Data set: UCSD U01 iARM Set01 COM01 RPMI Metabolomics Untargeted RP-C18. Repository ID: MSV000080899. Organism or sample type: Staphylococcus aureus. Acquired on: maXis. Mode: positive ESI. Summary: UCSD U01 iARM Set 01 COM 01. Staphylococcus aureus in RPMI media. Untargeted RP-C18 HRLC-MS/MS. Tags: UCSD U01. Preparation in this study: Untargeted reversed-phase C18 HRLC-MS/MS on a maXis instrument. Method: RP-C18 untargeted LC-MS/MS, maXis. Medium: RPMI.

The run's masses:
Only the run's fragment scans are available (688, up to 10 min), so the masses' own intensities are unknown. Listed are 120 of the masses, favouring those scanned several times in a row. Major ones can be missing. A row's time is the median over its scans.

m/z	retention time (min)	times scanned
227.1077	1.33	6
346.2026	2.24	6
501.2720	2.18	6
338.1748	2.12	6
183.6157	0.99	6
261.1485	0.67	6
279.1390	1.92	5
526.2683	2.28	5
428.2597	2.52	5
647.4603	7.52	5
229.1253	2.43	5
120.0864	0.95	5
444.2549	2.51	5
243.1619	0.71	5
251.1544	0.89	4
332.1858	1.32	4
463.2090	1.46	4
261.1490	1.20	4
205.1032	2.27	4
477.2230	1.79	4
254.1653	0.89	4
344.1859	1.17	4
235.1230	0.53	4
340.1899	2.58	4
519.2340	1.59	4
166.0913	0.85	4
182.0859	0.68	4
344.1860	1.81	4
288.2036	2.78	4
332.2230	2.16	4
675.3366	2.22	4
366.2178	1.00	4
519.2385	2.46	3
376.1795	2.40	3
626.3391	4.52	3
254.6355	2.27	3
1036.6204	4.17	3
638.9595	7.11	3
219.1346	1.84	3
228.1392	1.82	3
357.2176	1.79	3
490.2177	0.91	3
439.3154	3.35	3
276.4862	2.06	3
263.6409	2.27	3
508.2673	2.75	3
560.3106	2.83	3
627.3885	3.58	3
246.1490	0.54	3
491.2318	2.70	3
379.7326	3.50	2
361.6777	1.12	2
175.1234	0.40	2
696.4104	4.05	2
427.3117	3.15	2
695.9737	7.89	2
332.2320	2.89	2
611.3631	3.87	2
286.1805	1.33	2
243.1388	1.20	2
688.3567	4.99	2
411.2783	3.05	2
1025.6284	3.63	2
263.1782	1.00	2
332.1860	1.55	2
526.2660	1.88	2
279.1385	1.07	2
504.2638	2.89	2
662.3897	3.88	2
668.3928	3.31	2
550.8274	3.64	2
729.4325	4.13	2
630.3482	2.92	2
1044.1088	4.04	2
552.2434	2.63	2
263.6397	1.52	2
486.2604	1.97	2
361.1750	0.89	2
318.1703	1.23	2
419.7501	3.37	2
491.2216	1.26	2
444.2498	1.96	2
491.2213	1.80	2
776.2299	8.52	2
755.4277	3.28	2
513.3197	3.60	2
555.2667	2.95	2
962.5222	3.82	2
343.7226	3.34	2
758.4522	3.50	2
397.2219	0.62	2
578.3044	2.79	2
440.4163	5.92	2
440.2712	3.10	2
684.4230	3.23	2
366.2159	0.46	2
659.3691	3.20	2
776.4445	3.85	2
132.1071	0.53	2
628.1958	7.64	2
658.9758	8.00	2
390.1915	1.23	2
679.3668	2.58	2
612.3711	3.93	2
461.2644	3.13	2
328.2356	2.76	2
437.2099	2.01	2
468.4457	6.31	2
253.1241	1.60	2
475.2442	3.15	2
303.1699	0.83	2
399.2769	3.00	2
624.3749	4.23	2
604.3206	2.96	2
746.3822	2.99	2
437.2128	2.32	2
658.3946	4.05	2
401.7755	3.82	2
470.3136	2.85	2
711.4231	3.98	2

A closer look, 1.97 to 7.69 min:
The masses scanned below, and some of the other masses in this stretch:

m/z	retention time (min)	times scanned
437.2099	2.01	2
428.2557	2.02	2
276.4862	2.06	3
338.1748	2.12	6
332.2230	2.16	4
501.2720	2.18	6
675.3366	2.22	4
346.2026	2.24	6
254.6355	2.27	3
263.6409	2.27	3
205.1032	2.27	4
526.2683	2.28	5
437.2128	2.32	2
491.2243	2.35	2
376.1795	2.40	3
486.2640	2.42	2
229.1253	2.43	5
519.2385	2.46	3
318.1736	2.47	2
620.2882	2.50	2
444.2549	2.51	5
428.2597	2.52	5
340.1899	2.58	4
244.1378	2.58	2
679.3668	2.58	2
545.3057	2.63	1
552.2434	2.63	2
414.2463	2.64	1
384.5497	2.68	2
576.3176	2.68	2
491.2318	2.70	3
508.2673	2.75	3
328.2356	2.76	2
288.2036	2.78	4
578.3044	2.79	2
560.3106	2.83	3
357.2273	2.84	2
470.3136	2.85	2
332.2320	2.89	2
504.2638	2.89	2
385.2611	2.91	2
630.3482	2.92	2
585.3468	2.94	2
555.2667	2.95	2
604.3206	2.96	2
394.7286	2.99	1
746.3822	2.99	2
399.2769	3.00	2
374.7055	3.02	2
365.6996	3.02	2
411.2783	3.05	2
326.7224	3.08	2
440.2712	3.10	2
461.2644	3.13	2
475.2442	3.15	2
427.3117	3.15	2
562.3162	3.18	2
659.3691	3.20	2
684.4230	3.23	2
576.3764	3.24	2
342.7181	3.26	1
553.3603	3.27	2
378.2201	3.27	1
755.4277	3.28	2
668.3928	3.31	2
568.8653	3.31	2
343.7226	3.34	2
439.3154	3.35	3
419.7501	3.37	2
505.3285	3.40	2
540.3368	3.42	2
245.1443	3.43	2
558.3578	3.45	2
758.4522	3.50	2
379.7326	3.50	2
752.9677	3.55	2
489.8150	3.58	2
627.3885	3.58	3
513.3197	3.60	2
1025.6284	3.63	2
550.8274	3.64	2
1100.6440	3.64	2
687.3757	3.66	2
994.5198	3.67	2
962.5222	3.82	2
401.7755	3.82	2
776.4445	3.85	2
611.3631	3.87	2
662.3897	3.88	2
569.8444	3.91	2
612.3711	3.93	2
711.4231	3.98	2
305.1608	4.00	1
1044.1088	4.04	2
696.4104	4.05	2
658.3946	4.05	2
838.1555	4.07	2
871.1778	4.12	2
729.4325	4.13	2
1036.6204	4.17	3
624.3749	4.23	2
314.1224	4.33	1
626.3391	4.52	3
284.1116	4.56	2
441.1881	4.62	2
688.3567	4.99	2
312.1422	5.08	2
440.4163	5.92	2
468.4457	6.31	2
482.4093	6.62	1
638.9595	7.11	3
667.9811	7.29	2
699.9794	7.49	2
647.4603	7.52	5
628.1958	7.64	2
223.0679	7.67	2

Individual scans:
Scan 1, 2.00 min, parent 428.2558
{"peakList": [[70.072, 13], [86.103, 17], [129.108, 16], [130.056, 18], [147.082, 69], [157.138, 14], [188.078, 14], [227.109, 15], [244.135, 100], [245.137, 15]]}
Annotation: Best ion formula, uncertain: C19H34N5O6+. Some main peaks are unassigned, so the spectrum may be mixed.

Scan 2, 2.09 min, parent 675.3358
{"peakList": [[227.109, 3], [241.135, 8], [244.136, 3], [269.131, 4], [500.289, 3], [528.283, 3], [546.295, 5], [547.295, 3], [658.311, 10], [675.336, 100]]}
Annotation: Ion C27H47N8O12+, likely [M+H]+ of C27H46N8O12; structure open.
Ranked candidates for C27H46N8O12 [M+H]+: CC(C)CC(NC(=O)C(CCC(=O)O)NC(=O)C(N)CCCN=C(N)N)C(=O)NC(CCC(=O)O)C(=O)NC(CCC(=O)O)C(=O)O 16%; CCC(C)C(NC(=O)C(CCC(=O)O)NC(=O)C(N)CCCNC(=N)N)C(=O)NC(CCC(=O)O)C(=O)NC(CCC(=O)O)C(=O)O (in silico) 5%; something else 79%
Fragment ions: m/z 675.336 C27H47N8O12+ (precursor); m/z 658.311 C27H44N7O12+ loss of NH3

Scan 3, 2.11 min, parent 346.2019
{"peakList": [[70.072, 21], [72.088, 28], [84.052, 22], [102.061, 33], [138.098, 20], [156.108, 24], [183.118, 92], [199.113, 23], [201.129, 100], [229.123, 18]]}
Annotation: Best ion formula, uncertain: C15H28N3O6+. The call may need more than this one scan.
Ranked candidates for C15H27N3O6 [M+H]+: Leu-Val-Asp, CC(C)CC(N)C(=O)NC(C(=O)NC(CC(=O)O)C(=O)O)C(C)C 24%; Ile-Val-Asp, CCC(C)C(N)C(=O)NC(C(=O)NC(CC(=O)O)C(=O)O)C(C)C 6%; something else 70%
Fragment ions: m/z 201.129 C14H17O+; m/z 199.113 C14H15O+; m/z 183.118 C14H15+

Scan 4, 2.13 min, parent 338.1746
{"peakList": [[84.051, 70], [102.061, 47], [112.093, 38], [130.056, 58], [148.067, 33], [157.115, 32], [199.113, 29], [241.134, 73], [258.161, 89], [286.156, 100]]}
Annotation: Ranked ion formulas (unconfirmed): C14H29NO6P+ 0.24. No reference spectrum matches.

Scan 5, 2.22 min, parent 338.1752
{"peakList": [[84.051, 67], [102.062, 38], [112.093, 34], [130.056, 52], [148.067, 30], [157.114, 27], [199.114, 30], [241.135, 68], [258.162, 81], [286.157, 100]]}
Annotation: Ranked ion formulas (unconfirmed): C14H29NO6P+ 0.15. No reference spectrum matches.

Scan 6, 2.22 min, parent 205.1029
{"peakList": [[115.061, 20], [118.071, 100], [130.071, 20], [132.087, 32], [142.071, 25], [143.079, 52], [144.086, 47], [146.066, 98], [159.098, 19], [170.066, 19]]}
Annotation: Losses from the precursor: H2O + NH3 to 170.066, CH2O2 to 159.098, C2H5NO2 to 130.071. Formula: undetermined. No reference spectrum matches.

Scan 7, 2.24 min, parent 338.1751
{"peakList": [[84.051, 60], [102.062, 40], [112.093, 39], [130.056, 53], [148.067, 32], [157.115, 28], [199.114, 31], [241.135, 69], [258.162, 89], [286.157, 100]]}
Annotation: Ranked ion formulas (unconfirmed): C14H29NO6P+ 0.18. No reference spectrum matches.

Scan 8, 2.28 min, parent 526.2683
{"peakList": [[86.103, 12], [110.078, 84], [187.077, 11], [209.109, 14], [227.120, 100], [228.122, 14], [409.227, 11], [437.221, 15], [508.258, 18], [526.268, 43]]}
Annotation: Best ion formula, uncertain: C22H36N7O8+. This scan alone may not settle the call.
Ranked candidates for C22H35N7O8 [M+H]+: CC(C)CC(NC(=O)CNC(=O)C(N)CCC(=O)O)C(=O)NC(Cc1cnc[nH]1)C(=O)NC(C)C(=O)O 15%; something else 85%
Fragment ions: m/z 526.268 C22H36N7O8+ (precursor); m/z 409.227 C16H33N4O8+; m/z 227.120 C14H15N2O+; m/z 209.109 C14H13N2+

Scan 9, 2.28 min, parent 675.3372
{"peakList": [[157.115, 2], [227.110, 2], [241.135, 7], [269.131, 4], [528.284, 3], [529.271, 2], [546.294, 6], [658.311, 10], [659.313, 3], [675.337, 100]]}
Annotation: Ion C27H47N8O12+, likely [M+H]+ of C27H46N8O12; structure open.
Ranked candidates for C27H46N8O12 [M+H]+: CC(C)CC(NC(=O)C(CCC(=O)O)NC(=O)C(N)CCCN=C(N)N)C(=O)NC(CCC(=O)O)C(=O)NC(CCC(=O)O)C(=O)O 16%; CCC(C)C(NC(=O)C(CCC(=O)O)NC(=O)C(N)CCCNC(=N)N)C(=O)NC(CCC(=O)O)C(=O)NC(CCC(=O)O)C(=O)O (in silico) 5%; something else 79%
Fragment ions: m/z 675.337 C27H47N8O12+ (precursor); m/z 658.311 C27H44N7O12+ loss of NH3

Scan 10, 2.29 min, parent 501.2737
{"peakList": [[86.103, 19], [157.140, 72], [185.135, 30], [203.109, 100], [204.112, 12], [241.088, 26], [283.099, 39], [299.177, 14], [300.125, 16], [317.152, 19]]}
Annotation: Best ion formula, uncertain: C21H37N6O8+. The call may need more than this one scan.
Fragment ions: m/z 299.177 C18H23N2O2+; m/z 283.099 C6H15N6O7+; m/z 203.109 C13H15O2+; m/z 185.135 C14H17+

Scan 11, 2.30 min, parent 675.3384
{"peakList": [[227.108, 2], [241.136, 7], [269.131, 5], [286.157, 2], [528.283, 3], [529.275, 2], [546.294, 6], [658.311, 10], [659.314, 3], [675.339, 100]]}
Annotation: Ion C27H47N8O12+, likely [M+H]+ of C27H46N8O12; structure open.
Ranked candidates for C27H46N8O12 [M+H]+: CC(C)CC(NC(=O)C(CCC(=O)O)NC(=O)C(N)CCCN=C(N)N)C(=O)NC(CCC(=O)O)C(=O)NC(CCC(=O)O)C(=O)O 16%; CCC(C)C(NC(=O)C(CCC(=O)O)NC(=O)C(N)CCCNC(=N)N)C(=O)NC(CCC(=O)O)C(=O)NC(CCC(=O)O)C(=O)O (in silico) 5%; something else 79%
Fragment ions: m/z 675.339 C27H47N8O12+ (precursor); m/z 658.311 C27H44N7O12+ loss of NH3

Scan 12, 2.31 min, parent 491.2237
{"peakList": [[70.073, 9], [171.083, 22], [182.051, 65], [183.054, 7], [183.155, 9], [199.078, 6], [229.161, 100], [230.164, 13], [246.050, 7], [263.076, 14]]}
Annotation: Ion C20H35N4O8S+, likely [M+H]+ of C20H34N4O8S; structure open. This scan alone may not settle the call.
Fragment ions: m/z 246.050 C11H8N3O4+; m/z 199.078 C10H15O2S+

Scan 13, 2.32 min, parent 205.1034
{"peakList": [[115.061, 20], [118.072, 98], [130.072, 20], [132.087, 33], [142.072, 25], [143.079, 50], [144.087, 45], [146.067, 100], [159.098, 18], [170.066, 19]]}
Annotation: Losses from the precursor: H2O + NH3 to 170.066, CH2O2 to 159.098, C2H5NO2 to 130.072. Formula: undetermined. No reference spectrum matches.

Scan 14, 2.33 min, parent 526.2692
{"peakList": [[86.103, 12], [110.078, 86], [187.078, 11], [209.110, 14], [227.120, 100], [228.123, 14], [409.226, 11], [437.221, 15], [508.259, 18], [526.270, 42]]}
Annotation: Best ion formula, uncertain: C22H36N7O8+. This scan alone may not settle the call.
Ranked candidates for C22H35N7O8 [M+H]+: CC(C)CC(NC(=O)CNC(=O)C(N)CCC(=O)O)C(=O)NC(Cc1cnc[nH]1)C(=O)NC(C)C(=O)O 15%; something else 85%
Fragment ions: m/z 409.226 C16H33N4O8+; m/z 227.120 C14H15N2O+; m/z 209.110 C14H13N2+

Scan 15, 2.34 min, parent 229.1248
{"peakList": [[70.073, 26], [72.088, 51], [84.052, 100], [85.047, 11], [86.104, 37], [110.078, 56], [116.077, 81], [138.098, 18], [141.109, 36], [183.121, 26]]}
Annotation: Losses from the precursor: CH2O2 to 183.121. Formula: undetermined. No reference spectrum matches.

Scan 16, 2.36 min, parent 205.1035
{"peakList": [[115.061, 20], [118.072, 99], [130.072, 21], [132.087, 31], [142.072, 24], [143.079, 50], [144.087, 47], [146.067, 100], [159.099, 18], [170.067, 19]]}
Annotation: Losses from the precursor: H2O + NH3 to 170.067, CH2O2 to 159.099, C2H5NO2 to 130.072. Formula: undetermined. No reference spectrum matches.

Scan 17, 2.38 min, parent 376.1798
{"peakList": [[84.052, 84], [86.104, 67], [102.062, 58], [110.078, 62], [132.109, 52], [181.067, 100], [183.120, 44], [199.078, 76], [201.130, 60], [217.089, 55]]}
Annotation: Formula: undetermined. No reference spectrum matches.

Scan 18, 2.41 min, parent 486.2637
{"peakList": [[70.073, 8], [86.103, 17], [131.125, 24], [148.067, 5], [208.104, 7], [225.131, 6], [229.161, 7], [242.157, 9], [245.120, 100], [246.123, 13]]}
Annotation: Best ion formula, uncertain: C21H36N5O8+.
Fragment ions: m/z 242.157 C16H20NO+; m/z 229.161 C16H21O+; m/z 208.104 C5H14N5O4+

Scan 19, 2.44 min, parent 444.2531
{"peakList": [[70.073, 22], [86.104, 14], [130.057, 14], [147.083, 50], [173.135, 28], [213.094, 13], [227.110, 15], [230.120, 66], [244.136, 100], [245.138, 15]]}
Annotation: Ranked ion formulas (unconfirmed): C21H38N3O5S+ 0.08. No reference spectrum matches.

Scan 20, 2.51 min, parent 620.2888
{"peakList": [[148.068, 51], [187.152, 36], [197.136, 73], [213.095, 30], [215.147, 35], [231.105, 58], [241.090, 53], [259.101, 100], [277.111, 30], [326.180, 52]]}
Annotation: Ranked ion formulas (unconfirmed): C32H46NO9S+ 0.09. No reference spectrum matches.

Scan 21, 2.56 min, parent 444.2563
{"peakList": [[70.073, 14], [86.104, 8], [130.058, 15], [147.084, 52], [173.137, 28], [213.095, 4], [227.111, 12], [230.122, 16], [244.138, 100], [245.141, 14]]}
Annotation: Ranked ion formulas (unconfirmed): C26H38NO3S+ 0.10. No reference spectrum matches.

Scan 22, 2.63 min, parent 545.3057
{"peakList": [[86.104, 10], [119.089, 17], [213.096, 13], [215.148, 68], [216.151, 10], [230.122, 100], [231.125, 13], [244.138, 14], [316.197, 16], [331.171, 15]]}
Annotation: Ranked ion formulas (unconfirmed): C30H45N2O5S+ 0.19. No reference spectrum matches.

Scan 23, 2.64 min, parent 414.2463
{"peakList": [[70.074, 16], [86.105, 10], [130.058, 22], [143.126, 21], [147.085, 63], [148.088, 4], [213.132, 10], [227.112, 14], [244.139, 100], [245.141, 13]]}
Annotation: Ranked ion formulas (unconfirmed): C25H36NO2S+ 0.10. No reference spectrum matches.

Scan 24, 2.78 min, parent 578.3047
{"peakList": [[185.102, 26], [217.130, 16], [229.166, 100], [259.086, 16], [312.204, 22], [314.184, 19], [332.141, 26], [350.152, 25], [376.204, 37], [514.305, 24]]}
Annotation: Best ion formula, uncertain: C24H44N5O11+. Another ion of the same compound would help confirm this.
Fragment ions: m/z 350.152 C8H24N5O10+; m/z 332.141 C8H22N5O9+; m/z 229.166 C10H21N4O2+; m/z 217.130 C8H17N4O3+; m/z 185.102 C7H13N4O2+

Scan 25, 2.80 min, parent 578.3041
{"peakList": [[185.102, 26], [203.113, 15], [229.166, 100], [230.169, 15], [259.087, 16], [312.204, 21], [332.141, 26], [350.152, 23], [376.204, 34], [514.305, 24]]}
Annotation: Best ion formula, uncertain: C24H44N5O11+. Another ion of the same compound would help confirm this.
Fragment ions: m/z 350.152 C8H24N5O10+; m/z 332.141 C8H22N5O9+; m/z 229.166 C10H21N4O2+; m/z 203.113 C7H15N4O3+; m/z 185.102 C7H13N4O2+

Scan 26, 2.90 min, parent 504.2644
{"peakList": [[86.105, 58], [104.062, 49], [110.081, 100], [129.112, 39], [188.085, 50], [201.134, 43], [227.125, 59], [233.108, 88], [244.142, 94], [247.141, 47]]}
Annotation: Formula: undetermined. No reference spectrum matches.

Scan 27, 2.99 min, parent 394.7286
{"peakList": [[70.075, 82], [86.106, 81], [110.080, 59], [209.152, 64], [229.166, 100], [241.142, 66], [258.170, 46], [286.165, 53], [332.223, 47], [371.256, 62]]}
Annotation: Formula: undetermined. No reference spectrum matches.

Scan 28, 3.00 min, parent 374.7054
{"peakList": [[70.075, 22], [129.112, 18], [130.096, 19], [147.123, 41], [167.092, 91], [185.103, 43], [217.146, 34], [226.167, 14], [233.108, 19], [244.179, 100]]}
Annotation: Fragments with one fitting formula: 147.123 C5H15N4O+, 130.096 C5H12N3O+, 129.112 C5H13N4+. Formula: undetermined. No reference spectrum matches.

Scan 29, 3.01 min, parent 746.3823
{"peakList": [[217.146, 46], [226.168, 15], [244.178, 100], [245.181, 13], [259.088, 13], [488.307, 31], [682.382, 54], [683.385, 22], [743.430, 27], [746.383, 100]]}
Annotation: Formula: undetermined. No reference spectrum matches.

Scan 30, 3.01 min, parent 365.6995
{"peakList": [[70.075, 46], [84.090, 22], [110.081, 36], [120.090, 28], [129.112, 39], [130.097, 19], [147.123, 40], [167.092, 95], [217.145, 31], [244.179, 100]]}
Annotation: Fragments with one fitting formula: 129.112 C5H13N4+. Formula: undetermined. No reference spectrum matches.

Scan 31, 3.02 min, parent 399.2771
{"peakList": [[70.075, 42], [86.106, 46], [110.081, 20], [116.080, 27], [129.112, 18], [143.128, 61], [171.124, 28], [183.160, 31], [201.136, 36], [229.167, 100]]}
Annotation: Fragments with one fitting formula: 143.128 C6H15N4+, 129.112 C5H13N4+, 116.080 C4H10N3O+. Formula: undetermined. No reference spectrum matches.

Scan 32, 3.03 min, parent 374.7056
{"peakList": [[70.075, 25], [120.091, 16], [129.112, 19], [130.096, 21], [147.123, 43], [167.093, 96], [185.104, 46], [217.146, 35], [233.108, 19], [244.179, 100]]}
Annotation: Fragments with one fitting formula: 147.123 C5H15N4O+, 130.096 C5H12N3O+, 129.112 C5H13N4+. Formula: undetermined. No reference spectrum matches.

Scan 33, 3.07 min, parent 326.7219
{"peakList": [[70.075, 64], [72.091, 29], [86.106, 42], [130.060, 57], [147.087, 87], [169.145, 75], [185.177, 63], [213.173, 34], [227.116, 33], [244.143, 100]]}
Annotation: Formula: undetermined. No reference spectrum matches.

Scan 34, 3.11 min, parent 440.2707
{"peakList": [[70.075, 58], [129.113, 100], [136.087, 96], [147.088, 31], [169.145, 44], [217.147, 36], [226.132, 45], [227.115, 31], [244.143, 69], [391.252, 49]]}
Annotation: Formula: undetermined. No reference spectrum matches.

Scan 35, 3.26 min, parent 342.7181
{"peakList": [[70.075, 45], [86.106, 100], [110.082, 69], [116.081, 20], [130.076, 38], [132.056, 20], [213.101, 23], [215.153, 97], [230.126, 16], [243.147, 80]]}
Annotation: Fragments with one fitting formula: 116.081 C4H10N3O+. Formula: undetermined. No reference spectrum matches.

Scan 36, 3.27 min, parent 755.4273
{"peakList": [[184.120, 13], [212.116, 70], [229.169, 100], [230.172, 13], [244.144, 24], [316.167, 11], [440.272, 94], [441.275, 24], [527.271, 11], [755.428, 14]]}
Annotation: Formula: undetermined. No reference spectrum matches.

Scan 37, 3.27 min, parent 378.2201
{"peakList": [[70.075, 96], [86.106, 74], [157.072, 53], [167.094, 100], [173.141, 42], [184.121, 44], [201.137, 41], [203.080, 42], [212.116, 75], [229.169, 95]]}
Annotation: Formula: undetermined. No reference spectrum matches.

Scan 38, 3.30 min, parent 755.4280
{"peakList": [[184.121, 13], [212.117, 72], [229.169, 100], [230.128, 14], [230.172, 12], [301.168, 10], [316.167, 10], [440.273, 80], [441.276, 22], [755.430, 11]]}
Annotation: Formula: undetermined. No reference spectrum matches.

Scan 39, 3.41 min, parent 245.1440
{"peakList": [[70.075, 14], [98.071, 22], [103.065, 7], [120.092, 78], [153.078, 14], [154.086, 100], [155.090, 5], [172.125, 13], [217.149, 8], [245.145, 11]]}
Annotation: Ranked ion formulas (unconfirmed): C10H21N4OS+ 0.22. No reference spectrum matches.

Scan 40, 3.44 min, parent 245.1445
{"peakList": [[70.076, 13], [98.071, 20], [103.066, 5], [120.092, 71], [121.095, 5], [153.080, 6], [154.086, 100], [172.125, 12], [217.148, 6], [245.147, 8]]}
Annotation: Ranked ion formulas (unconfirmed): C10H21N4OS+ 0.54. If right, neutral C10H20N4OS, [M+H]+. Under C10H21N4OS+: fragments: 217.148 C9H21N4S+, 98.071 C4H8N3+. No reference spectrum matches.

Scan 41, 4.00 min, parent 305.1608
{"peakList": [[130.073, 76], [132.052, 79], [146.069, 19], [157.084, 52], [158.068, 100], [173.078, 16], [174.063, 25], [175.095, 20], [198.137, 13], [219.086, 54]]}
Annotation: Ranked ion formulas (unconfirmed): C15H21N4O3+ 0.15. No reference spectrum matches.

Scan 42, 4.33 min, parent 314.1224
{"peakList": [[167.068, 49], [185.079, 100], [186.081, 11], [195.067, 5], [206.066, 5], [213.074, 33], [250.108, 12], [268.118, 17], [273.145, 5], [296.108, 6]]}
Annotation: Losses from the precursor: CH2O2 to 268.118, C5H7NO3 to 185.079. Formula: undetermined. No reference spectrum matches.

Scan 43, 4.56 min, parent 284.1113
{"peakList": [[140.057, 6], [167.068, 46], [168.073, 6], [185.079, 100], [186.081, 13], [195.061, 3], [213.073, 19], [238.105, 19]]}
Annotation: Losses from the precursor: CH2O2 to 238.105. Ranked ion formulas (unconfirmed): C11H19NNaO6+ 0.21. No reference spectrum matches.

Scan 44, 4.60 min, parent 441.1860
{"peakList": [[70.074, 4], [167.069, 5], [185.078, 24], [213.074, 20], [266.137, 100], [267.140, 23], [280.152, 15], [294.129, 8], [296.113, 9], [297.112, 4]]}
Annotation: Formula: undetermined. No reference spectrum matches.

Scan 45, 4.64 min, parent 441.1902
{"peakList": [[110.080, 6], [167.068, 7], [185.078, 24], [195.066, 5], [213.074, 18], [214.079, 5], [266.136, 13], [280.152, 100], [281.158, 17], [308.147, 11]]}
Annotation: Formula: undetermined. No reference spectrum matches.

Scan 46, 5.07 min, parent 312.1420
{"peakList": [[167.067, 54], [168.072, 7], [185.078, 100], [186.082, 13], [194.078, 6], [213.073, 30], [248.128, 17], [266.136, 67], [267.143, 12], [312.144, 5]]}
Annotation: Losses from the precursor: CH2O2 to 266.136, CH2O2 + H2O to 248.128. Ranked ion formulas (unconfirmed): C13H23NNaO6+ 0.16. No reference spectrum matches.

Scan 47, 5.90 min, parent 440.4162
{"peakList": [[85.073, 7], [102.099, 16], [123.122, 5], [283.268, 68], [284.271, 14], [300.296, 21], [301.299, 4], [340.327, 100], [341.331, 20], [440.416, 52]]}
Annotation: Best ion formula, uncertain: C27H54NO3+. This scan alone may not settle the call. Some main peaks are unassigned, so the spectrum may be mixed.

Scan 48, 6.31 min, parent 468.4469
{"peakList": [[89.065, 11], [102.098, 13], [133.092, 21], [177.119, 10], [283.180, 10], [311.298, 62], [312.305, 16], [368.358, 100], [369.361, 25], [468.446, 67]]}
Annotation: Best ion formula, uncertain: C29H58NO3+. The call may need more than this one scan. Some main peaks are unassigned, so the spectrum may be mixed.

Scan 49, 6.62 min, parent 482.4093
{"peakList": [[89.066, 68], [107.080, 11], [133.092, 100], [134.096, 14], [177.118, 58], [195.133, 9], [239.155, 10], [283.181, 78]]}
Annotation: Ion formula C25H56NO7+; adduct and structure open. This scan alone may not settle the call. Some main peaks are unassigned, so the spectrum may be mixed.

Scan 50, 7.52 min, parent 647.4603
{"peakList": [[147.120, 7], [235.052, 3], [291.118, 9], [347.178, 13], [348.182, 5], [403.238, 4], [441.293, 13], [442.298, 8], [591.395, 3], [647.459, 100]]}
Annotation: Losses from the precursor: C4H8 to 591.395. Formula: undetermined. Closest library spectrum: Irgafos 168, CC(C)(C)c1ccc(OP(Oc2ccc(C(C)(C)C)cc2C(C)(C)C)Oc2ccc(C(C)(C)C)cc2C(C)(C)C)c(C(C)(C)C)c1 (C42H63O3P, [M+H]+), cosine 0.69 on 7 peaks; too weak to name it.

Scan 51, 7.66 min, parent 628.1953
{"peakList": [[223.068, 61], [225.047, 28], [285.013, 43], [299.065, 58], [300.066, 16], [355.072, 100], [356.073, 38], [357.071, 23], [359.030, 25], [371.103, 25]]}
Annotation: Likely siloxane background ion.

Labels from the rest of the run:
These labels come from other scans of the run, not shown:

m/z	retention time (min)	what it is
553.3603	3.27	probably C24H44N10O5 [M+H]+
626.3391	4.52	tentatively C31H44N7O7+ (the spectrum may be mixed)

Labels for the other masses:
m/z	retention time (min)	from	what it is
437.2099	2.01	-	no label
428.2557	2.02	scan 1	tentatively C19H34N5O6+ (the spectrum may be mixed)
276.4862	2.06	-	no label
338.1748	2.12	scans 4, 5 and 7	no label
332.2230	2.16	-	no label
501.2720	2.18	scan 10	tentatively C21H37N6O8+
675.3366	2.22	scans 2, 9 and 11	probably C27H46N8O12 [M+H]+
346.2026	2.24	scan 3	tentatively C15H28N3O6+
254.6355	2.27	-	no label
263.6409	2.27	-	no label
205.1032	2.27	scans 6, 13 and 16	no label
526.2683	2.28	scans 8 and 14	tentatively C22H36N7O8+
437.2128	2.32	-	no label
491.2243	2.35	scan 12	probably C20H34N4O8S [M+H]+
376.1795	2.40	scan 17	no label
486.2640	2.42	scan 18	tentatively C21H36N5O8+
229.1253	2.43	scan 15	no label
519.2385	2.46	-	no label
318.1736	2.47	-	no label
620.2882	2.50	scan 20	no label
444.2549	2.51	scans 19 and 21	no label
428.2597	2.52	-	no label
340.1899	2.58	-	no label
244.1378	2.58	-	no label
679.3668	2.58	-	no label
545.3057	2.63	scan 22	no label
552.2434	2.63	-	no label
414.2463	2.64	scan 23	no label
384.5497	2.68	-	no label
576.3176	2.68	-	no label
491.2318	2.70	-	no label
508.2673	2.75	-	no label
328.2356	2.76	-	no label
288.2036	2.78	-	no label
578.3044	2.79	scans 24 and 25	tentatively C24H44N5O11+
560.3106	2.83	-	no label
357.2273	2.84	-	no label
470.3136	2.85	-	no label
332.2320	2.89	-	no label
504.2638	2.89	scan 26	no label
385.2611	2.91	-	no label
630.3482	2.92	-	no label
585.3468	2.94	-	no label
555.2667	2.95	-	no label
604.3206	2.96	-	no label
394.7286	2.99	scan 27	no label
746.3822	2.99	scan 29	no label
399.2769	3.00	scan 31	no label
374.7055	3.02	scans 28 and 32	no label
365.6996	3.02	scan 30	no label
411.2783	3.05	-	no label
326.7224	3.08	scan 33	no label
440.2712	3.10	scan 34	no label
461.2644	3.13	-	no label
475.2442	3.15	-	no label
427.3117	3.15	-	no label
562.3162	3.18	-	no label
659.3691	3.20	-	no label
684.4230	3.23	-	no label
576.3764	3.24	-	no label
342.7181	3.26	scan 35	no label
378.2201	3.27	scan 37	no label
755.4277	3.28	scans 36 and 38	no label
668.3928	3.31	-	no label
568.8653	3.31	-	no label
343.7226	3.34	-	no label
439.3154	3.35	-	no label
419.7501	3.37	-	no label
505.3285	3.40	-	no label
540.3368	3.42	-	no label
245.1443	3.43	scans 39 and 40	no label
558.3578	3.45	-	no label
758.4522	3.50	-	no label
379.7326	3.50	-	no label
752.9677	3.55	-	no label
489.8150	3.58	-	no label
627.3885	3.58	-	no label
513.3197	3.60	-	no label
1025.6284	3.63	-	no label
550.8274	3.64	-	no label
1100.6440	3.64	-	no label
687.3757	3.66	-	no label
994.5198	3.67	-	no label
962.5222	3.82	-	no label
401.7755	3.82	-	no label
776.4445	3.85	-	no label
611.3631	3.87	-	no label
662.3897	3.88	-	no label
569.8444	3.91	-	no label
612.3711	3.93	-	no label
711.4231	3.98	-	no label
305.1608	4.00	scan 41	no label
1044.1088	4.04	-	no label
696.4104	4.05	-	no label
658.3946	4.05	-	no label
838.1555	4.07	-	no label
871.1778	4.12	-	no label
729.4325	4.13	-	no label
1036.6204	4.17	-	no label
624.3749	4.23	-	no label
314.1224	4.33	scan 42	no label
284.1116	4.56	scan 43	no label
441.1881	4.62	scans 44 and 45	no label
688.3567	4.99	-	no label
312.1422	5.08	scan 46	no label
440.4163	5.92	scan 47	tentatively C27H54NO3+ (the spectrum may be mixed)
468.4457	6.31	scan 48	tentatively C29H58NO3+ (the spectrum may be mixed)
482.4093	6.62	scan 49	probably C25H56NO7+ (the spectrum may be mixed)
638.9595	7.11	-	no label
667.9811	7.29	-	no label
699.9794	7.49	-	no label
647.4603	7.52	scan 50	no label
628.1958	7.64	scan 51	probably a siloxane background ion
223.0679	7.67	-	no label